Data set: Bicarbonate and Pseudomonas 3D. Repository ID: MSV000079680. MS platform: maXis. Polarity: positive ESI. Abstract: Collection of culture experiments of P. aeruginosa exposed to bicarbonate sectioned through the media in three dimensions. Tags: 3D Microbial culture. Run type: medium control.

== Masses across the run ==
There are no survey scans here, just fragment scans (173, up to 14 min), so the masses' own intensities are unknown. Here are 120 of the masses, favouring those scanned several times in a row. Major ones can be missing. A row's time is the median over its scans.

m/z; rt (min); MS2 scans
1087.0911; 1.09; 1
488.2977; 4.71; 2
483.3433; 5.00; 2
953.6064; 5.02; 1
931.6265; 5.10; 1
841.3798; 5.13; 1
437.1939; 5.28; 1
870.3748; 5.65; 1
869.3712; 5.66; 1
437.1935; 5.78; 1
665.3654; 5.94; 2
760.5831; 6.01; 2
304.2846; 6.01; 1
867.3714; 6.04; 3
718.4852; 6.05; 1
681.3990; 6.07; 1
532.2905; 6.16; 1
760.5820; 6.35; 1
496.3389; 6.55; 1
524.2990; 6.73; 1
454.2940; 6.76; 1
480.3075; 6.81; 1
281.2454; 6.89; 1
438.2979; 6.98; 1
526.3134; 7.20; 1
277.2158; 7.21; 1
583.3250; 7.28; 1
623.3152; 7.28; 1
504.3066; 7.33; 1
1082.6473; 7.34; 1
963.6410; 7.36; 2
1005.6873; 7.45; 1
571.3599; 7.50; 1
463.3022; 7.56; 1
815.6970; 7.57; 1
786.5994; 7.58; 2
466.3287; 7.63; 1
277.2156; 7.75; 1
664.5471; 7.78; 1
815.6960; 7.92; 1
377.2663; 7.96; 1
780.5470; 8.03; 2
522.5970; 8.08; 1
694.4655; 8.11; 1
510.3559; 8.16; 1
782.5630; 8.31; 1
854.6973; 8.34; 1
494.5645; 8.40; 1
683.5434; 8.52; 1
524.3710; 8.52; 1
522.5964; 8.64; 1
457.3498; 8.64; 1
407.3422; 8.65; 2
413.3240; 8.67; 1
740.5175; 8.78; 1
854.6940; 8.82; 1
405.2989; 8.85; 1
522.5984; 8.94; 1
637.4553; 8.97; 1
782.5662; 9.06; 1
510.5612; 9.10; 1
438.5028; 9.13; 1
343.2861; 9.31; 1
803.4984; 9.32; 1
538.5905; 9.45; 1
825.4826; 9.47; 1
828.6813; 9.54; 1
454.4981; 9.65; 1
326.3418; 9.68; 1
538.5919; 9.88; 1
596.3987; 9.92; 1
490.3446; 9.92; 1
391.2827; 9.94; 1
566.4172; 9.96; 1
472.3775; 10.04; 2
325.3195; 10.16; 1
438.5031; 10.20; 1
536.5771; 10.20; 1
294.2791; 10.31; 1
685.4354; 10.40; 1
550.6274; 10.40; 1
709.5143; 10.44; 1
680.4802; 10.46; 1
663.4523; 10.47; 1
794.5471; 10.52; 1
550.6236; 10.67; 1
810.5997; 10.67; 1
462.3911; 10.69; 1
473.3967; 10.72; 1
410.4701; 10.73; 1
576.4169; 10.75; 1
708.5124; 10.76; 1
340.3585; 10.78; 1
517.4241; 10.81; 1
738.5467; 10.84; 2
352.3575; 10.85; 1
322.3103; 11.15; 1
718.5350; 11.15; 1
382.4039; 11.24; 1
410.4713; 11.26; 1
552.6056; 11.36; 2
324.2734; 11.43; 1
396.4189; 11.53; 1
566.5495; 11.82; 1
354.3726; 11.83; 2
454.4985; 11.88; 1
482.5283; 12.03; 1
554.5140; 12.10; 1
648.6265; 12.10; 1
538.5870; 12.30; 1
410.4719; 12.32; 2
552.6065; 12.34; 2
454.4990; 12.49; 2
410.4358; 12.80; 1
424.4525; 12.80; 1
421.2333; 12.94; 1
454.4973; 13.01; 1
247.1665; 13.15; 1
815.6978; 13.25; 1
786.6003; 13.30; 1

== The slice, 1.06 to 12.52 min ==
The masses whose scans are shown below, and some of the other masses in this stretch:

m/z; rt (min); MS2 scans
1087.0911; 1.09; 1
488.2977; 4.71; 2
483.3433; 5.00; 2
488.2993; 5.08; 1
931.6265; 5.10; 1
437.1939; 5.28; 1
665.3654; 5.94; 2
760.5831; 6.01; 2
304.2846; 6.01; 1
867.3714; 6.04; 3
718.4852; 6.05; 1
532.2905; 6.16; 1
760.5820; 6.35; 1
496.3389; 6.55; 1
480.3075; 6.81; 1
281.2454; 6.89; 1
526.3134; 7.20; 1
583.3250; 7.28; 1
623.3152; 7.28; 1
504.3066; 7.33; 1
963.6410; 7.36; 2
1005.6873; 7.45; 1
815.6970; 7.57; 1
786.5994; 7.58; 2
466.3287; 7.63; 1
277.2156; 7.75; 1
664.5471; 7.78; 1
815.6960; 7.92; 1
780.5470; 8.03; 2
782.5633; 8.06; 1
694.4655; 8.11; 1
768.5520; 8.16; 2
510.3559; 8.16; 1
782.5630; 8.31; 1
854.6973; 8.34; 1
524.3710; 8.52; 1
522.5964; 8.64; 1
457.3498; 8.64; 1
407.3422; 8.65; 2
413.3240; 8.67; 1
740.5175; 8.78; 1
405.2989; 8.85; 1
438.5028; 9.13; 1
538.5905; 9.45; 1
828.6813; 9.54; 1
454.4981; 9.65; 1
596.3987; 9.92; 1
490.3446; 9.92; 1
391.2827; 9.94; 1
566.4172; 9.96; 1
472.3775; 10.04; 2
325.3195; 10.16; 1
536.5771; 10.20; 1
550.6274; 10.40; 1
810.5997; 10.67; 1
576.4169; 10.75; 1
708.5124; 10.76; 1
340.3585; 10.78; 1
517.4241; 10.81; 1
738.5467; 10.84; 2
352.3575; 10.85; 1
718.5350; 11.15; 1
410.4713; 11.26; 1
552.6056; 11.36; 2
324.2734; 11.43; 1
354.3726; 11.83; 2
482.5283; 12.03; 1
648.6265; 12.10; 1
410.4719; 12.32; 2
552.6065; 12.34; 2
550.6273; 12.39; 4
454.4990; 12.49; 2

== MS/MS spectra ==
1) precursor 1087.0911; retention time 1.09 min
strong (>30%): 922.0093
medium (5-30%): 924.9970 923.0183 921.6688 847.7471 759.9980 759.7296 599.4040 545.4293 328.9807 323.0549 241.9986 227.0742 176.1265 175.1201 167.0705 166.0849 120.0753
Best ion formula, uncertain: C48H31O30+.
Annotated peaks: 167.0705 C9H11O3+; 323.0549 C18H11O6+

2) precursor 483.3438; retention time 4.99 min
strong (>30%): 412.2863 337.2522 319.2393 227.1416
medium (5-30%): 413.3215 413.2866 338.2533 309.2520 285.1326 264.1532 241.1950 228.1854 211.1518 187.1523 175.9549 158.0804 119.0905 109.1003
[M+NH4]+ of C26H43NO6; probably glycocholic acid, CC(CCC(=O)NCC(=O)O)C1CCC2C3C(O)CC4CC(O)CCC4(C)C3CC(O)C12C or a near isomer.
Possible structures for C26H43NO6 [M+NH4]+ (probability): glycocholic acid, CC(CCC(=O)NCC(=O)O)C1CCC2C3C(O)CC4CC(O)CCC4(C)C3CC(O)C12C (0.10); CC(CCC(=O)NCC(=O)O)C1CCC2C3CC(O)C4CC(O)CCC4(C)C3CC(O)C12C (0.08); CC(CCC(=O)NCC(=O)O)C1CCC2C3CC(O)C4C(O)CCCC4(C)C3CC(O)C12C (0.05); CC(CCC(=O)O)C1CCC2C3C(O)CC4CC(OC(=O)CN)CCC4(C)C3CC(O)C12C (0.04); something else (0.73)
Annotated peaks: 109.1003 C8H13+; 158.0804 C7H12NO3+; 227.1416 C16H19O+; 228.1854 C17H24+•; 241.1950 C18H25+; 285.1326 C14H21O6+; 309.2520 C18H33N2O2+; 337.2522 C24H33O+; 412.2863 C26H38NO3+; 413.2866 C23H41O6+ loss of C3H6N2

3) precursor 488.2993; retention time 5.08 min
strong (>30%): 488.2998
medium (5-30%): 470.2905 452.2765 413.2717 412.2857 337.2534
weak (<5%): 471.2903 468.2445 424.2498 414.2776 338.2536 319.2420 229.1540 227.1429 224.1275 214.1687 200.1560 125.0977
Tentatively glycocholic acid, CC(CCC(=O)NCC(=O)O)C1CCC2C3C(O)CC4CC(O)CCC4(C)C3CC(O)C12C (C26H43NO6, [M+Na]+).
Possible structures for C26H43NO6 [M+Na]+ (probability): glycocholic acid, CC(CCC(=O)NCC(=O)O)C1CCC2C3C(O)CC4CC(O)CCC4(C)C3CC(O)C12C (0.62); CC(CCC(=O)NCC(=O)O)C1CCC2C3(O)CCC4CC(O)CCC4(C)C3CC(O)C12C (0.12); CC(CCC(=O)NCC(=O)O)C1CCC2C3CC(O)C4CC(O)CCC4(C)C3CC(O)C12C (0.04); something else (0.22)
Annotated peaks: 200.1560 C15H20+•; 224.1275 C12H18NO3+; 227.1429 C16H19O+; 319.2420 C24H31+; 337.2534 C24H33O+; 338.2536 C16H36NO6+; 412.2857 C26H38NO3+; 470.2905 C26H41NNaO5+ loss of H2O; 488.2998 C26H43NNaO6+ precursor

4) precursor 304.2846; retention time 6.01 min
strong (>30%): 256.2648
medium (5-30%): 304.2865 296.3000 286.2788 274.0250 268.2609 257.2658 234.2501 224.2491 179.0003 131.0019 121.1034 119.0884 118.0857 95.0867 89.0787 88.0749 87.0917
The ion is C17H38NO3+.
Annotated peaks: 88.0749 C4H10NO+; 118.0857 C5H12NO2+; 256.2648 C16H34NO+ loss of CH4O2; 304.2865 C17H38NO3+ precursor

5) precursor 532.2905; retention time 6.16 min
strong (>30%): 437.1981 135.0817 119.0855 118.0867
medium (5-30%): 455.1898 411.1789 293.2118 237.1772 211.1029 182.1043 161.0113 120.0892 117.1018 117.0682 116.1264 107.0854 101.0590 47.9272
By mass alone: 119.0855 C9H11+, 118.0867 C5H12NO2+, 117.1018 C5H13N2O+, 107.0854 C8H11+.

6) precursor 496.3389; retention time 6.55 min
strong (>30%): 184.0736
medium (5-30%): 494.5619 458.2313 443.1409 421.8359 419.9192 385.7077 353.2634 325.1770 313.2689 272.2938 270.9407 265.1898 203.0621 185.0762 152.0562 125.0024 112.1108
The ion is C24H51NO7P+.
Annotated peaks: 112.1108 C7H14N+; 272.2938 C17H38NO+; 325.1770 C14H30O6P+

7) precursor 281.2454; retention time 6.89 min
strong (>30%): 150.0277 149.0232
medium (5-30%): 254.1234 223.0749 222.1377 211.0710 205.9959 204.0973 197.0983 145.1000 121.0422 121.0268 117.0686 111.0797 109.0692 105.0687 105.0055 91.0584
Best ion formula, uncertain: C18H33O2+. This spectrum alone may not be enough to confirm it. Some main peaks are unassigned, so the spectrum may be mixed.

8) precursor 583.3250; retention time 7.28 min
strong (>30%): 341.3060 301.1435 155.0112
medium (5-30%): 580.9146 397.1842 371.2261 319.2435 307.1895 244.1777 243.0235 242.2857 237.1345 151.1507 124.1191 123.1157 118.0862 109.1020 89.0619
Best ion formula, uncertain: C27H52O11P+. Another ion of the same compound would help confirm this.
Annotated peaks: 109.1020 C8H13+; 123.1157 C9H15+; 155.0112 C3H8O5P+; 237.1345 C10H21O6+; 301.1435 C18H21O4+; 307.1895 C18H27O4+; 319.2435 C24H31+; 341.3060 C21H41O3+

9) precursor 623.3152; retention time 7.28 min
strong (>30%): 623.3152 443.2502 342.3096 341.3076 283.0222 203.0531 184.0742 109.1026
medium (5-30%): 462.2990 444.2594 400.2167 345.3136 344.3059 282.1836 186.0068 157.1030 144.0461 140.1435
Precursor loses C6H12O6 to 443.2502. By mass alone: 140.1435 C9H18N+.

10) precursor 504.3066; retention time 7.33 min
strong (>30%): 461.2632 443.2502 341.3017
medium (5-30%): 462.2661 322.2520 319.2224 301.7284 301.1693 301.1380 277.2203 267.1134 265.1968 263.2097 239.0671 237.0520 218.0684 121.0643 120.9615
Tentatively the lipid LPE 18:0 (C23H48NO7P, [M+Na]+).
Annotated peaks: 121.0643 C8H9O+; 341.3017 C21H41O3+; 443.2502 C21H41NaO6P+ loss of C2H7NO; 461.2632 C21H43NaO7P+ loss of C2H5N

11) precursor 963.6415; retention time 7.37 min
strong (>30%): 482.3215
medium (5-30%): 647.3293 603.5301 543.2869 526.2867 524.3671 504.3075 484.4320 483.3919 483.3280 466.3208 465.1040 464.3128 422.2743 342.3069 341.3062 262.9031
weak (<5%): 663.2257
Elutes with scan 10, and together they fit one molecule, C23H48NO7P, as [M+Na]+ there and [2M+H]+ here. The ion is then C46H97N2O14P2+.
Annotated peaks: 482.3215 C23H49NO7P+; 603.5301 C34H71N2O6+

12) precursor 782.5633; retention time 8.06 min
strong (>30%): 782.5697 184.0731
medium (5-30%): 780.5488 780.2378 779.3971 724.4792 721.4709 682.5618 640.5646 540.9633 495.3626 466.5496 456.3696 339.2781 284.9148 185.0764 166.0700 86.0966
Tentatively the lipid PC 36:4 (C44H80NO8P, [M+H]+). This scan alone may not settle the call.
Annotated peaks: 86.0966 C5H12N+; 166.0700 C5H12NO5+; 456.3696 C26H50NO5+; 495.3626 C29H52O4P+; 640.5646 C42H74NO3+; 782.5697 C44H81NO8P+ precursor

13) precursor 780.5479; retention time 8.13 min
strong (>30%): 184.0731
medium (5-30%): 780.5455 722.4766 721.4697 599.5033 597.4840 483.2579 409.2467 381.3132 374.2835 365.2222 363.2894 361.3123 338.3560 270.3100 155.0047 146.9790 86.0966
Best ion formula, uncertain: C44H79NO8P+. This scan alone may not settle the call.
Annotated peaks: 86.0966 C5H12N+; 361.3123 C24H41O2+; 363.2894 C23H39O3+; 365.2222 C21H34O3P+; 409.2467 C23H38O4P+; 599.5033 C39H67O4+; 722.4766 C40H69NO8P+ loss of C4H10; 780.5455 C44H79NO8P+ precursor

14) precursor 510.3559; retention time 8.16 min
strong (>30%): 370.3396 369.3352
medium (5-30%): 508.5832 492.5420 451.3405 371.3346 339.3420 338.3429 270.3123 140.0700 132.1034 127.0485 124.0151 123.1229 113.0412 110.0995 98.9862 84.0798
LPE 20:0, C25H52NO7P, [M+H]+; lysophosphatidylethanolamine by its class-specific fragments.
Annotated peaks: 84.0798 C5H10N+; 124.0151 C2H7NO3P+; 140.0700 C7H10NO2+; 338.3429 C22H44NO+; 369.3352 C23H45O3+

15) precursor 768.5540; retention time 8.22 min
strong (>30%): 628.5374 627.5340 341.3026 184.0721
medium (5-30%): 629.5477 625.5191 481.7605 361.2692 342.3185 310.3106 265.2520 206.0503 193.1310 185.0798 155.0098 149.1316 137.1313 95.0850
Best ion formula, uncertain: C43H79NO8P+.
Annotated peaks: 95.0850 C7H11+; 137.1313 C10H17+; 149.1316 C11H17+; 155.0098 C3H8O5P+; 185.0798 C9H13O4+; 265.2520 C18H33O+; 310.3106 C20H40NO+; 341.3026 C21H41O3+; 627.5340 C41H71O4+; 629.5477 C41H73O4+

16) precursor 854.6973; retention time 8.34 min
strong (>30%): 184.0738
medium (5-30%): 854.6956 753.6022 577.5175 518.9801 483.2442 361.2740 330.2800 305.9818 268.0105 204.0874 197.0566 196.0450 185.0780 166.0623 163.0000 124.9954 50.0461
Level 3: PC O-42:3 | C50H96NO7P | [M+H]+.
Annotated peaks: 163.0000 CH8O7P+; 166.0623 C5H13NO3P+; 197.0566 C6H14O5P+; 330.2800 C22H36NO+; 361.2740 C23H37O3+; 577.5175 C37H69O4+; 854.6956 C50H97NO7P+ precursor

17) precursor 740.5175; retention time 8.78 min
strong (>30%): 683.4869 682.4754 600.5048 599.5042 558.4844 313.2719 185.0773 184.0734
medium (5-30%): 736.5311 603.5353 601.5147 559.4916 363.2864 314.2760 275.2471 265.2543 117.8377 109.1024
Best ion formula, uncertain: C41H75NO8P+.
Annotated peaks: 313.2719 C19H37O3+; 363.2864 C23H39O3+; 599.5042 C39H67O4+; 601.5147 C39H69O4+; 603.5353 C39H71O4+; 682.4754 C38H69NO7P+ loss of C3H6O; 683.4869 C38H70NO7P+•

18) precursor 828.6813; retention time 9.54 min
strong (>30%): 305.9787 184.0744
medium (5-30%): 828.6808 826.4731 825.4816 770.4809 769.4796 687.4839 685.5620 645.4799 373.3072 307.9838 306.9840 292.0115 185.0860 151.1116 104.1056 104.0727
Tentatively the lipid PC O-40:2 (C48H94NO7P, [M+H]+).
Annotated peaks: 104.1056 C5H14NO+; 151.1116 C10H15O+; 373.3072 C25H41O2+; 645.4799 C36H70O7P+; 828.6808 C48H95NO7P+ precursor

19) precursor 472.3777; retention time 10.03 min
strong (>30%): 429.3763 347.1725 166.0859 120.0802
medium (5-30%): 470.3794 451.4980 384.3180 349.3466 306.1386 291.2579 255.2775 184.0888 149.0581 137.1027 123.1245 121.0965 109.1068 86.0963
Best ion formula, uncertain: C30H50NO3+. This scan alone may not settle the call.

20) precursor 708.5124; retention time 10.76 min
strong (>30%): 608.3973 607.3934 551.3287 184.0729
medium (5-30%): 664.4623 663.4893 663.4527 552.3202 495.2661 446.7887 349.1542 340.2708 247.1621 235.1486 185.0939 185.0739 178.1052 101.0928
Precursor loses CH3NO to 663.4893, C2H7N to 663.4527.

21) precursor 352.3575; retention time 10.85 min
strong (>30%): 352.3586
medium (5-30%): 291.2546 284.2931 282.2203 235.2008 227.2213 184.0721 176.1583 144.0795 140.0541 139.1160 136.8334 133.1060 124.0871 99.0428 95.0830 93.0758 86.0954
Precursor loses C5H8 to 284.2931. By mass alone: 86.0954 C5H12N+.

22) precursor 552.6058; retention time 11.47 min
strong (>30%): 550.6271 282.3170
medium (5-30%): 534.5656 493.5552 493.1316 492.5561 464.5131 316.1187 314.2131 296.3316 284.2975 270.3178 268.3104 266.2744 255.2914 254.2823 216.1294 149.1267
Not annotated.

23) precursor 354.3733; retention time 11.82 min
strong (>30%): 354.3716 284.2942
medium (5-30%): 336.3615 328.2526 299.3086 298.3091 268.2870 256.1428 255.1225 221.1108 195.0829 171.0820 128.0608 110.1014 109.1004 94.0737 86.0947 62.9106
Best ion formula, uncertain: C23H48NO+. Some main peaks are unassigned, so the spectrum may be mixed.

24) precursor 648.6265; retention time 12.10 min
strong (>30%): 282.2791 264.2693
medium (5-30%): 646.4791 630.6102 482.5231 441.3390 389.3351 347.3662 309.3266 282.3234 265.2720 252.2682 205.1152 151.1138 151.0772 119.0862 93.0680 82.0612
ceramide; Cer 18:1;O2/24:1; C42H81NO3; [M+H]+.
Annotated peaks: 119.0862 C9H11+; 252.2682 C17H34N+; 264.2693 C18H34N+; 282.2791 C18H36NO+; 347.3662 C25H47+

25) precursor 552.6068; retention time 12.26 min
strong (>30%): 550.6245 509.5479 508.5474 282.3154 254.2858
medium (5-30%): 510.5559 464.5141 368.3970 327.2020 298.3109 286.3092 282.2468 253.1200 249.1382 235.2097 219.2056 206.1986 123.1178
Best ion formula, uncertain: C37H78NO+.

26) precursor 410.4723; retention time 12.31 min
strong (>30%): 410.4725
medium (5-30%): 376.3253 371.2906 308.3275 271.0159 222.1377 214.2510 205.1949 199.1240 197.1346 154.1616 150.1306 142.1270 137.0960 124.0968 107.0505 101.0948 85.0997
Best ion formula, uncertain: C28H60N+. Some main peaks are unassigned, so the spectrum may be mixed.

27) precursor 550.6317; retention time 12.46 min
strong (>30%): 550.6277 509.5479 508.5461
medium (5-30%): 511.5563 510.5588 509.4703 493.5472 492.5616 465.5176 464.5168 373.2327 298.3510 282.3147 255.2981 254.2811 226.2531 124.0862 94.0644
Best ion formula, uncertain: C38H80N+. This scan alone may not settle the call. Some main peaks are unassigned, so the spectrum may be mixed.

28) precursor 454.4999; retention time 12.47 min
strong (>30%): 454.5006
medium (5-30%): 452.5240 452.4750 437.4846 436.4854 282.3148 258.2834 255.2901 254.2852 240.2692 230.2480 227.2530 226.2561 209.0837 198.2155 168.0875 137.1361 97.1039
Best ion formula, uncertain: C30H64NO+. This scan alone may not settle the call.

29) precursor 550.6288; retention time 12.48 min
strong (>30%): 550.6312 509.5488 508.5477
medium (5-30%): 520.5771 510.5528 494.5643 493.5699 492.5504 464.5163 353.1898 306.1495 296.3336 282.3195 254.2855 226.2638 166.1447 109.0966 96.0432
Best ion formula, uncertain: C38H80N+. Some main peaks are unassigned, so the spectrum may be mixed.

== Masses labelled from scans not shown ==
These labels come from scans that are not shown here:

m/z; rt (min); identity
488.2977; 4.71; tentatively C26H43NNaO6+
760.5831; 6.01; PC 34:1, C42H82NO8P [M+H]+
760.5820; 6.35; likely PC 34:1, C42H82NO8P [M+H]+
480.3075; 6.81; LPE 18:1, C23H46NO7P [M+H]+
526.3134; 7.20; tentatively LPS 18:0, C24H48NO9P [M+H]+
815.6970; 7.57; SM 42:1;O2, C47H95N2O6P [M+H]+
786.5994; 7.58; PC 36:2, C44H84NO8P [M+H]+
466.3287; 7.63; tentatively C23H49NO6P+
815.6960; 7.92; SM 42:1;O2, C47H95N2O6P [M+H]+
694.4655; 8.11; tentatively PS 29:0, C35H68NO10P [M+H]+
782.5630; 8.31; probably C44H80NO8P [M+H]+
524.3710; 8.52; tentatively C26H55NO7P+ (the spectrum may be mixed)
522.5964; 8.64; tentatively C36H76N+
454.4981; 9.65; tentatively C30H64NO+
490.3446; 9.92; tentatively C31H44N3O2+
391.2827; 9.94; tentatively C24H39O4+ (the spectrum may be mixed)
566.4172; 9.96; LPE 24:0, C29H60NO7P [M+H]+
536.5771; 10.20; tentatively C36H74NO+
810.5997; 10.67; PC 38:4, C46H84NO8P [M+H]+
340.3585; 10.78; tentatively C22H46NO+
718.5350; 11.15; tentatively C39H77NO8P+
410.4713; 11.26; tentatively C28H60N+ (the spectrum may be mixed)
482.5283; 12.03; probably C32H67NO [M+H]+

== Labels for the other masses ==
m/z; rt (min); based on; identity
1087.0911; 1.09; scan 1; tentatively C48H31O30+
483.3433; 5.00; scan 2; likely glycocholic acid or an isomer, C26H43NO6 [M+NH4]+
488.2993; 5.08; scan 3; tentatively glycocholic acid, C26H43NO6 [M+Na]+
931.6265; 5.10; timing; probably [2M+H]+ of the molecule that gives 488.2993 (tentatively glycocholic acid)
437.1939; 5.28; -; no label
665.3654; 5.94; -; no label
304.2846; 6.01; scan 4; C17H38NO3+
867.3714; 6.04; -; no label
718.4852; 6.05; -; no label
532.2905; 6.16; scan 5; no label
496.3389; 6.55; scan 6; C24H51NO7P+
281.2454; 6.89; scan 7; tentatively C18H33O2+ (the spectrum may be mixed)
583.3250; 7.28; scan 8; tentatively C27H52O11P+
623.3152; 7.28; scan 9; no label
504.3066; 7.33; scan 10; tentatively LPE 18:0, C23H48NO7P [M+Na]+
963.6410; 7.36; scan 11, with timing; probably [2M+H]+ of the molecule that gives 504.3066 (tentatively LPE 18:0)
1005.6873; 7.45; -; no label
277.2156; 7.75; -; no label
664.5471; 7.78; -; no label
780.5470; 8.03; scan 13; tentatively C44H79NO8P+
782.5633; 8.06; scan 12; tentatively PC 36:4, C44H80NO8P [M+H]+
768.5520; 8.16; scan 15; tentatively C43H79NO8P+
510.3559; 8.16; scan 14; LPE 20:0, C25H52NO7P [M+H]+
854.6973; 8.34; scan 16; PC O-42:3, C50H96NO7P [M+H]+
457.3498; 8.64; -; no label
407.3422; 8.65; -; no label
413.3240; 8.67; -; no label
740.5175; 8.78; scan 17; tentatively C41H75NO8P+
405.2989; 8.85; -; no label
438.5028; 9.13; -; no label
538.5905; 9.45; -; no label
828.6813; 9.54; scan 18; tentatively PC O-40:2, C48H94NO7P [M+H]+
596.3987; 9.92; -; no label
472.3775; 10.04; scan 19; tentatively C30H50NO3+
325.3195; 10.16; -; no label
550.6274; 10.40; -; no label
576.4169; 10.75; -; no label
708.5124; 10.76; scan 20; no label
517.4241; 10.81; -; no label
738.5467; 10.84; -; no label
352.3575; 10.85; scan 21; no label
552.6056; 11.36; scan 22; no label
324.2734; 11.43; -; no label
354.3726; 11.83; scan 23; tentatively C23H48NO+ (the spectrum may be mixed)
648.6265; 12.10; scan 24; Cer 18:1;O2/24:1, C42H81NO3 [M+H]+
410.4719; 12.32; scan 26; tentatively C28H60N+ (the spectrum may be mixed)
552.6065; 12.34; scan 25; tentatively C37H78NO+
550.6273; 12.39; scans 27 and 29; tentatively C38H80N+ (the spectrum may be mixed)
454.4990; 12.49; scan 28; tentatively C30H64NO+

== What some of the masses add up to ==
- At 5.08 min, 2 masses probably come from one molecule, tentatively glycocholic acid (C26H43NO6): 488.2993 [M+Na]+ and 931.6265 [2M+H]+.
- At 7.33 min, 2 masses probably come from one molecule, tentatively LPE 18:0 (C23H48NO7P): 504.3066 [M+Na]+ and 963.6410 [2M+H]+.